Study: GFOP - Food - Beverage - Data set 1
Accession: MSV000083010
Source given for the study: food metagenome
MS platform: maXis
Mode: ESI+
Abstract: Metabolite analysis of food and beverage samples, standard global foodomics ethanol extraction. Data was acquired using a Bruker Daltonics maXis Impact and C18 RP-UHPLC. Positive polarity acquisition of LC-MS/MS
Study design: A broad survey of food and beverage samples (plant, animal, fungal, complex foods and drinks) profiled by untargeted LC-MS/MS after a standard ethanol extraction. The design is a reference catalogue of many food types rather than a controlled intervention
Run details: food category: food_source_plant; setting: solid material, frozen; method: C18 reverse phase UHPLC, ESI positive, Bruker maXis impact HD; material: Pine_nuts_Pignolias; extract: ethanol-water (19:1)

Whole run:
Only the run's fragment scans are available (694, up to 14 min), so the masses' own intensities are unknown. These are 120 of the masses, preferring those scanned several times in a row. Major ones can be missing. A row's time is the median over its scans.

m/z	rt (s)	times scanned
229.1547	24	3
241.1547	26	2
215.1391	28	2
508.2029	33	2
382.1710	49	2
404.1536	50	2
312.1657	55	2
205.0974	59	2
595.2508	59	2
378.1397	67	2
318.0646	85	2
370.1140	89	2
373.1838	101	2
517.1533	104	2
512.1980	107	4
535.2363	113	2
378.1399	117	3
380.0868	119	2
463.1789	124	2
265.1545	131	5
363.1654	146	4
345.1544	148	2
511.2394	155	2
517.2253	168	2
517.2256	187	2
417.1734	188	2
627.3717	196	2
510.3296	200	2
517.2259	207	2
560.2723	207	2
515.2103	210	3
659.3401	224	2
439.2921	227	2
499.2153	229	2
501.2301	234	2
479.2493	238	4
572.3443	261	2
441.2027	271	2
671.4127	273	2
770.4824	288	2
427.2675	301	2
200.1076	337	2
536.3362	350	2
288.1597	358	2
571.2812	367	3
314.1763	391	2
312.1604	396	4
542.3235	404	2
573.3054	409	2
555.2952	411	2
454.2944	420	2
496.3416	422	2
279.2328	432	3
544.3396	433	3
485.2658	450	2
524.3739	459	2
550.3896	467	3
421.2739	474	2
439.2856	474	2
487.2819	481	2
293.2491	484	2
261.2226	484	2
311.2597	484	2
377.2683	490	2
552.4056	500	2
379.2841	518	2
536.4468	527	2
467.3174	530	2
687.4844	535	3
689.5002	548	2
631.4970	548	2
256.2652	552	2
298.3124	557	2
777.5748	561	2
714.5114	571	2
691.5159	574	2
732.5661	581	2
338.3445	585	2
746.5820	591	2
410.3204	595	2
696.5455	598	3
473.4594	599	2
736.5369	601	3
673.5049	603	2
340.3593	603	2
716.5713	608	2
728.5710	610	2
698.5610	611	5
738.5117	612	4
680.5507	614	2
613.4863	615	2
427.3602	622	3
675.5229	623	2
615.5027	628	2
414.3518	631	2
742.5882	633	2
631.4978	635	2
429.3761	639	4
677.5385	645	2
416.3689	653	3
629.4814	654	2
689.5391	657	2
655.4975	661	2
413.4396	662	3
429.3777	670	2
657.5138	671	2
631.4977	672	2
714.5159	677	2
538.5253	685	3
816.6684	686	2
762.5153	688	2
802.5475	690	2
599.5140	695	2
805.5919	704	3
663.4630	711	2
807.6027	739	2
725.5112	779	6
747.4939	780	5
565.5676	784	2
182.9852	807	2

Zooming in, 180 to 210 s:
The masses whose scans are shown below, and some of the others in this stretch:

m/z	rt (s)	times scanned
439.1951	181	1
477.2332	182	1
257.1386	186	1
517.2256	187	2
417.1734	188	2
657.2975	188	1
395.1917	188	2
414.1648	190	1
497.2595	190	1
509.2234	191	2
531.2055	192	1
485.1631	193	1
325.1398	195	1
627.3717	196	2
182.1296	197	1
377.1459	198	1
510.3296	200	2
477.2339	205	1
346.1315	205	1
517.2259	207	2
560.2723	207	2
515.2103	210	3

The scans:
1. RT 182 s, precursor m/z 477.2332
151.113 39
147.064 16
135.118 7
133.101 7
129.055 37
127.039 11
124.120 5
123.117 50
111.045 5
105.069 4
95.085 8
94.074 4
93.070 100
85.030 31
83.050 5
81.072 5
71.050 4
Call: Ion formula probably C22H37O11+.
Peak formulas, by exact mass: m/z 71.050 C4H7O+; m/z 83.050 C5H7O+; m/z 85.030 C4H5O2+; m/z 93.070 C7H9+; m/z 95.085 C7H11+; m/z 105.069 C8H9+; m/z 111.045 C6H7O2+; m/z 123.117 C9H15+; m/z 127.039 C6H7O3+; m/z 129.055 C6H9O3+; m/z 133.101 C10H13+; m/z 135.118 C10H15+; m/z 151.113 C10H15O+

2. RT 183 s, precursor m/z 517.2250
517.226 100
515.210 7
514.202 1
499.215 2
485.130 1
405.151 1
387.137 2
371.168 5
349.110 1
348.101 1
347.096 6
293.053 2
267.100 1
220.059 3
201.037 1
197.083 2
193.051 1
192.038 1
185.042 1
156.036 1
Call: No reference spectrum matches. Formula: undetermined. Neutral losses: H2O to 499.215, C6H10O4 to 371.168.

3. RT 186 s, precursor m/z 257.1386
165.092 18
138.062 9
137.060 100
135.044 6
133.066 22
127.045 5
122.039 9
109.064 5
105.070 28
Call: Tentatively 2-[4-(3-Hydroxypropyl)-2-methoxyphenoxy]-1,3-propanediol, COc1cc(CCCO)ccc1OC(CO)CO (C13H20O5, [M+H]+).
Ranked candidates for C13H20O5 [M+H]+: 2-[4-(3-Hydroxypropyl)-2-methoxyphenoxy]-1,3-propanediol, COc1cc(CCCO)ccc1OC(CO)CO (62%); something else (38%)
Peak formulas, by exact mass: m/z 105.070 C8H9+; m/z 109.064 C7H9O+; m/z 133.066 C9H9O+; m/z 135.044 C8H7O2+; m/z 137.060 C8H9O2+; m/z 165.092 C10H13O2+ (C3H8O3 lost)

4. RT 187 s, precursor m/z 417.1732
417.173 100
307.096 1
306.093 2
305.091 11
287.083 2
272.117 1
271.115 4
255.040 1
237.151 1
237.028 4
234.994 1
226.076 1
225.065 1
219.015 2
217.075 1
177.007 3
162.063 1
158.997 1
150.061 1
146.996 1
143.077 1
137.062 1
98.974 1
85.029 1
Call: Ion formula probably C17H30NaO10+. Another ion of the same compound would help confirm this.

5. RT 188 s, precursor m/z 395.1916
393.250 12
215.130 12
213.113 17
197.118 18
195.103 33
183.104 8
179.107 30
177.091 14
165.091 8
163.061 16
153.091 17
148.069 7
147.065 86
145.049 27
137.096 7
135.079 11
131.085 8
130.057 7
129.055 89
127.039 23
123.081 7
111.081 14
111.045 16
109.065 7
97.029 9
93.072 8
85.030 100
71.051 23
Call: Likely formula C17H30O10 ([M+H]+, ion C17H31O10+).
Ranked candidates for C17H30O10 [M+H]+: C=C(C)CCOC1OC(COC2OC(C)C(O)C(O)C2O)C(O)C(O)C1O (in silico) (10%); C=C(C)CCOC1OC(CO)C(OC2OC(C)C(O)C(O)C2O)C(O)C1O (9%); C=C(C)CCOC1OC(CO)C(O)C(O)C1OC1OC(C)C(O)C(O)C1O (in silico) (5%); something else (76%)
Peak formulas, by exact mass: m/z 85.030 C4H5O2+; m/z 97.029 C5H5O2+; m/z 109.065 C7H9O+; m/z 111.045 C6H7O2+; m/z 111.081 C7H11O+; m/z 123.081 C8H11O+; m/z 127.039 C6H7O3+; m/z 129.055 C6H9O3+; m/z 131.085 C10H11+; m/z 137.096 C9H13O+; m/z 145.049 C6H9O4+; m/z 147.065 C6H11O4+; m/z 153.091 C9H13O2+; m/z 163.061 C6H11O5+; m/z 165.091 C10H13O2+; m/z 177.091 C11H13O2+; m/z 179.107 C11H15O2+; m/z 195.103 C11H15O3+; m/z 197.118 C11H17O3+; m/z 213.113 C11H17O4+; m/z 215.130 C11H19O4+

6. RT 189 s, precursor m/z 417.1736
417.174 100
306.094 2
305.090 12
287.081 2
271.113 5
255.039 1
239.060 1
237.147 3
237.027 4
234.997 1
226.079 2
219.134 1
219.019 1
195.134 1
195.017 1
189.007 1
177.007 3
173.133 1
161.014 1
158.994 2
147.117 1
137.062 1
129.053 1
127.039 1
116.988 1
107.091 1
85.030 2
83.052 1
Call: Comes out with scan 5, and the two masses fit one molecule, C17H30O10, as [M+H]+ there and [M+Na]+ here. So this ion is probably C17H30NaO10+.

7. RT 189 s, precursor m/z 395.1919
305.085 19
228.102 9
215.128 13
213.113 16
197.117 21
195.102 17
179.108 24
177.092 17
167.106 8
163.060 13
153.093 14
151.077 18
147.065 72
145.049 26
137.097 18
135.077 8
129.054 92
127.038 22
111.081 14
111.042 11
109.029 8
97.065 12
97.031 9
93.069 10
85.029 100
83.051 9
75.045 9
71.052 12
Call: Likely formula C17H30O10 ([M+H]+, ion C17H31O10+).
Ranked candidates for C17H30O10 [M+H]+: C=C(C)CCOC1OC(COC2OC(C)C(O)C(O)C2O)C(O)C(O)C1O (in silico) (10%); C=C(C)CCOC1OC(CO)C(OC2OC(C)C(O)C(O)C2O)C(O)C1O (9%); C=C(C)CCOC1OC(CO)C(O)C(O)C1OC1OC(C)C(O)C(O)C1O (in silico) (5%); something else (76%)
Peak formulas, by exact mass: m/z 75.045 C3H7O2+; m/z 83.051 C5H7O+; m/z 85.029 C4H5O2+; m/z 97.065 C6H9O+; m/z 109.029 C6H5O2+; m/z 111.081 C7H11O+; m/z 127.038 C6H7O3+; m/z 129.054 C6H9O3+; m/z 137.097 C9H13O+; m/z 145.049 C6H9O4+; m/z 147.065 C6H11O4+; m/z 151.077 C9H11O2+; m/z 153.093 C9H13O2+; m/z 163.060 C6H11O5+; m/z 167.106 C10H15O2+; m/z 177.092 C11H13O2+; m/z 179.108 C11H15O2+; m/z 195.102 C11H15O3+; m/z 197.117 C11H17O3+; m/z 213.113 C11H17O4+; m/z 215.128 C11H19O4+

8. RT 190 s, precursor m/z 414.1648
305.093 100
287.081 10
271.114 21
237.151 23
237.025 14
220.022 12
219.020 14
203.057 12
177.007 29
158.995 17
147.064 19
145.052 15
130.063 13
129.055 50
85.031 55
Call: Ion formula probably C19H25N3NaO6+. Another ion of the same compound would help confirm this.
Peak formulas, by exact mass: m/z 129.055 C6H9O3+; m/z 130.063 C7H9NNa+; m/z 145.052 C9H7NO+•; m/z 203.057 C12H8N2Na+; m/z 220.022 C8H7NNaO5+; m/z 237.025 C8H8NNaO6+•; m/z 237.151 C14H21O3+

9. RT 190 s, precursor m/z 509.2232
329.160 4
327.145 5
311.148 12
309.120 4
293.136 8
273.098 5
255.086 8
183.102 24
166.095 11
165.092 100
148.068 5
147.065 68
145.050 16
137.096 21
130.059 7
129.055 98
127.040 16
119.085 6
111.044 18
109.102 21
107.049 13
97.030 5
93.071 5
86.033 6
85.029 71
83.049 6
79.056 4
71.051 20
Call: Likely formula C22H36O13 ([M+H]+, ion C22H37O13+).
Peak formulas, by exact mass: m/z 71.051 C4H7O+; m/z 83.049 C5H7O+; m/z 85.029 C4H5O2+; m/z 93.071 C7H9+; m/z 107.049 C7H7O+; m/z 109.102 C8H13+; m/z 111.044 C6H7O2+; m/z 119.085 C9H11+; m/z 127.040 C6H7O3+; m/z 129.055 C6H9O3+; m/z 137.096 C9H13O+; m/z 145.050 C6H9O4+; m/z 147.065 C6H11O4+; m/z 165.092 C10H13O2+; m/z 183.102 C10H15O3+; m/z 255.086 C12H15O6+; m/z 273.098 C12H17O7+; m/z 309.120 C12H21O9+; m/z 311.148 C16H23O6+; m/z 327.145 C16H23O7+; m/z 329.160 C16H25O7+

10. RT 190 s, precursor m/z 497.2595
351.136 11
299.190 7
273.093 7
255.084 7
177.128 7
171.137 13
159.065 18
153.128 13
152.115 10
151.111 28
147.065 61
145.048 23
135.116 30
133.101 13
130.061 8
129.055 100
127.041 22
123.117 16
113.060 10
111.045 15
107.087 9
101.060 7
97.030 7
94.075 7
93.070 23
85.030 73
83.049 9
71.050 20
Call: Ion formula probably C22H41O12+.
Peak formulas, by exact mass: m/z 71.050 C4H7O+; m/z 83.049 C5H7O+; m/z 85.030 C4H5O2+; m/z 93.070 C7H9+; m/z 97.030 C5H5O2+; m/z 101.060 C5H9O2+; m/z 107.087 C8H11+; m/z 111.045 C6H7O2+; m/z 113.060 C6H9O2+; m/z 123.117 C9H15+; m/z 127.041 C6H7O3+; m/z 129.055 C6H9O3+; m/z 133.101 C10H13+; m/z 135.116 C10H15+; m/z 147.065 C6H11O4+; m/z 151.111 C10H15O+; m/z 153.128 C10H17O+; m/z 159.065 C7H11O4+; m/z 171.137 C10H19O2+; m/z 177.128 C12H17O+; m/z 273.093 C19H13O2+

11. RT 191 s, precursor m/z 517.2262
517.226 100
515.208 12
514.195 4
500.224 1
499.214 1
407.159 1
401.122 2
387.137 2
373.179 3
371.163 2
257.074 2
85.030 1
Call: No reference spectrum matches. Formula: undetermined. Neutral losses: H2O to 499.214. Small ions: 85.030 C4H5O2+.

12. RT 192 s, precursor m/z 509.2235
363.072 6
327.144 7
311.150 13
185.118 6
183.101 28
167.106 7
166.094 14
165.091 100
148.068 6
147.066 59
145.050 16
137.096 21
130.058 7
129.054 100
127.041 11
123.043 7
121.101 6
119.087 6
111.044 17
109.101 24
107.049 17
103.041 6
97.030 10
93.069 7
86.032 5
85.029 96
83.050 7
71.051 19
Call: Likely formula C22H36O13 ([M+H]+, ion C22H37O13+).
Peak formulas, by exact mass: m/z 83.050 C5H7O+; m/z 85.029 C4H5O2+; m/z 93.069 C7H9+; m/z 97.030 C5H5O2+; m/z 107.049 C7H7O+; m/z 109.101 C8H13+; m/z 111.044 C6H7O2+; m/z 119.087 C9H11+; m/z 121.101 C9H13+; m/z 123.043 C7H7O2+; m/z 129.054 C6H9O3+; m/z 137.096 C9H13O+; m/z 145.050 C6H9O4+; m/z 147.066 C6H11O4+; m/z 165.091 C10H13O2+; m/z 183.101 C10H15O3+; m/z 185.118 C10H17O3+; m/z 311.150 C16H23O6+; m/z 327.144 C16H23O7+

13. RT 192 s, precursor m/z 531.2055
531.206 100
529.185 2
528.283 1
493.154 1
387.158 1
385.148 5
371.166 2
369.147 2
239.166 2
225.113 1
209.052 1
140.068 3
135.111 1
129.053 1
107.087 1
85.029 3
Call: Appears at about the same time as scan 9, and the two masses fit one molecule, C22H36O13, as [M+H]+ there and [M+Na]+ here. The ion is then C22H36NaO13+.
Peak formulas, by exact mass: m/z 85.029 C4H5O2+; m/z 107.087 C8H11+; m/z 129.053 C4H10NaO3+; m/z 225.113 C12H17O4+; m/z 239.166 C14H23O3+; m/z 371.166 C16H28NaO8+; m/z 385.148 C16H26NaO9+; m/z 531.206 C22H36NaO13+ precursor

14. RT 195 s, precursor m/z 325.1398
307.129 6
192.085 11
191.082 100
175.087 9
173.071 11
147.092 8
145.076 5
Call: Likely Quinoxalinedione + 2Methyl +, Cc1cc2[nH]c(=O)c(=O)n(CC(O)C(O)C(O)CO)c2cc1C (C15H20N2O6, [M+H]+). Class: Diazanaphthalenes.
Ranked candidates for C15H20N2O6 [M+H]+: Quinoxalinedione + 2Methyl +, Cc1cc2[nH]c(=O)c(=O)n(CC(O)C(O)C(O)CO)c2cc1C (79%); Cc1cc2[nH]c(=O)c(=O)[nH]c2c(CC(O)C(O)C(O)CO)c1C (5%); something else (16%)
Peak formulas, by exact mass: m/z 145.076 C9H9N2+; m/z 147.092 C9H11N2+; m/z 173.071 C10H9N2O+; m/z 175.087 C10H11N2O+; m/z 191.082 C10H11N2O2+ (piece *n1c(=O)c(=O)[nH]c2cc(C)c(C)cc21); m/z 307.129 C15H19N2O5+ (H2O lost)

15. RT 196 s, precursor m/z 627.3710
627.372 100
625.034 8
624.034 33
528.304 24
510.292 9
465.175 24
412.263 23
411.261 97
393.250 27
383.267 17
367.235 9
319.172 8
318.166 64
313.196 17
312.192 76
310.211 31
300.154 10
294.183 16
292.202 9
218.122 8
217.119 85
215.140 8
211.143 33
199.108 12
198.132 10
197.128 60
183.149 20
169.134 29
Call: Tentatively CCC(C)C(NC(=O)C1CCCN1C(=O)C(N)C(C)C)C(=O)NC(C(=O)N1CCCC1C(=O)NC(C(=O)O)C(C)O)C(C)O or a related isomer (C29H50N6O9, [M+H]+).
Ranked candidates for C29H50N6O9 [M+H]+: CCC(C)C(NC(=O)C1CCCN1C(=O)C(N)C(C)C)C(=O)NC(C(=O)N1CCCC1C(=O)NC(C(=O)O)C(C)O)C(C)O (38%); CC(C)CC(NC(=O)C1CCCN1C(=O)C(N)C(C)C)C(=O)NC(C(=O)N1CCCC1C(=O)NC(C(=O)O)C(C)O)C(C)O (in silico) (4%); something else (58%)
Peak formulas, by exact mass: m/z 169.134 C9H17N2O+; m/z 197.128 C10H17N2O2+; m/z 199.108 C9H15N2O3+; m/z 215.140 C10H19N2O3+; m/z 292.202 C16H26N3O2+; m/z 294.183 C15H24N3O3+; m/z 312.192 C15H26N3O4+; m/z 318.166 C13H24N3O6+; m/z 510.292 C24H40N5O7+; m/z 528.304 C24H42N5O8+ (C5H9NO lost); m/z 627.372 C29H51N6O9+ precursor

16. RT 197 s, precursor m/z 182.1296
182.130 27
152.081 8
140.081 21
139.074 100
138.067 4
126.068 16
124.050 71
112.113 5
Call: Likely formula C9H15N3O ([M+H]+, ion C9H16N3O+).
Peak formulas, by exact mass: m/z 112.113 C7H14N+ (C2H2N2O lost); m/z 124.050 C5H6N3O+ (C4H10 lost); m/z 138.067 C6H8N3O+ (C3H8 lost); m/z 139.074 C6H9N3O+•; m/z 140.081 C6H10N3O+ (C3H6 lost); m/z 152.081 C7H10N3O+ (C2H6 lost); m/z 182.130 C9H16N3O+ precursor

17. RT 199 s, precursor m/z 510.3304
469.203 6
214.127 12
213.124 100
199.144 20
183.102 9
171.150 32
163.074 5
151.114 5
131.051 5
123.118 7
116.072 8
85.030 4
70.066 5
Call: Tentatively CC(C)C(N)C(=O)NC(C(=O)NC(C(=O)N1CCCC1C(=O)N1CCCC1C(=O)O)C(C)C)C(C)C or a related isomer (C25H43N5O6, [M+H]+). A better scan would help confirm this.
Peak formulas, by exact mass: m/z 70.066 C4H8N+; m/z 85.030 C4H5O2+; m/z 116.072 C5H10NO2+; m/z 123.118 C9H15+; m/z 171.150 C9H19N2O+; m/z 183.102 C10H15O3+; m/z 199.144 C10H19N2O2+; m/z 213.124 C10H17N2O3+

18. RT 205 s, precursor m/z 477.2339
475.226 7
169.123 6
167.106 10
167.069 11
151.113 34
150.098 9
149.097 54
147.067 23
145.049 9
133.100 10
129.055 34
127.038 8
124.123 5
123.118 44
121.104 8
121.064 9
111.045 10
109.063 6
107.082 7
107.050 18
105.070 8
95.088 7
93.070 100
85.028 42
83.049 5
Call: Ion formula probably C22H37O11+.
Peak formulas, by exact mass: m/z 83.049 C5H7O+; m/z 85.028 C4H5O2+; m/z 93.070 C7H9+; m/z 105.070 C8H9+; m/z 107.050 C7H7O+; m/z 111.045 C6H7O2+; m/z 123.118 C9H15+; m/z 129.055 C6H9O3+; m/z 145.049 C6H9O4+; m/z 147.067 C6H11O4+; m/z 149.097 C10H13O+; m/z 151.113 C10H15O+; m/z 167.069 C9H11O3+; m/z 167.106 C10H15O2+; m/z 169.123 C10H17O2+

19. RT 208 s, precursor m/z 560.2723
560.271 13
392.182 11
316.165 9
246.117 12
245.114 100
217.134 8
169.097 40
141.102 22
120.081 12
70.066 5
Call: Likely CC(N)C(=O)N1CCCC1C(=O)NC(Cc1ccccc1)C(=O)N1CCCC1C(=O)NC(CCC(=O)O)C(=O)O or a close isomer (C27H37N5O8, [M+H]+). Class: Polypeptides.
Peak formulas, by exact mass: m/z 70.066 C4H8N+; m/z 120.081 C8H10N+; m/z 141.102 C7H13N2O+; m/z 169.097 C8H13N2O2+; m/z 217.134 C13H17N2O+; m/z 245.114 C10H17N2O5+; m/z 392.182 C19H26N3O6+; m/z 560.271 C27H38N5O8+ precursor

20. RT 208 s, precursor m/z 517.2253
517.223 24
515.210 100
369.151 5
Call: Ion formula probably C22H38NaO12+. A better scan would help confirm this.

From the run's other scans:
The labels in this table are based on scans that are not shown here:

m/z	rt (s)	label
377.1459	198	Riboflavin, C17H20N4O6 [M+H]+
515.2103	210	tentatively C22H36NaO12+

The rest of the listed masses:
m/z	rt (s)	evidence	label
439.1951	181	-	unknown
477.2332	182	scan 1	tentatively C22H37O11+
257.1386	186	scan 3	tentatively 2-[4-(3-Hydroxypropyl)-2-methoxyphenoxy]-1,3-propanediol, C13H20O5 [M+H]+
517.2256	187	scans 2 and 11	unknown
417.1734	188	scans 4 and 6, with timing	probably [M+Na]+ of the molecule that gives 395.1917 (C17H30O10)
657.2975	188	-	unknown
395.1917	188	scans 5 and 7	probably C17H30O10 [M+H]+
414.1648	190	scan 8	tentatively C19H25N3NaO6+
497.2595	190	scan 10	tentatively C22H41O12+
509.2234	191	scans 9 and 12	probably C22H36O13 [M+H]+
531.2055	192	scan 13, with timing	probably [M+Na]+ of the molecule that gives 509.2234 (C22H36O13)
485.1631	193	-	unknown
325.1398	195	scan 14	likely Quinoxalinedione + 2Methyl +, C15H20N2O6 [M+H]+
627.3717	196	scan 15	tentatively CCC(C)C(NC(=O)C1CCCN1C(=O)C(N)C(C)C)C(=O)NC(C(=O)N1CCCC1C(=O)NC(C(=O)O)C(C)O)C(C)O or an isomer, C29H50N6O9 [M+H]+
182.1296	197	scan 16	probably C9H15N3O [M+H]+
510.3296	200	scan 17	tentatively CC(C)C(N)C(=O)NC(C(=O)NC(C(=O)N1CCCC1C(=O)N1CCCC1C(=O)O)C(C)C)C(C)C or an isomer, C25H43N5O6 [M+H]+
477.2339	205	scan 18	tentatively C22H37O11+
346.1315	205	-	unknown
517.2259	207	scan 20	tentatively C22H38NaO12+
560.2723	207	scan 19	likely CC(N)C(=O)N1CCCC1C(=O)NC(Cc1ccccc1)C(=O)N1CCCC1C(=O)NC(CCC(=O)O)C(=O)O or an isomer, C27H37N5O8 [M+H]+

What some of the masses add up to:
- At 188 s, 2 masses probably come from one molecule, C17H30O10: 395.1917 [M+H]+ and 417.1734 [M+Na]+.
- At 191 s, 2 masses probably come from one molecule, C22H36O13: 509.2234 [M+H]+ and 531.2055 [M+Na]+.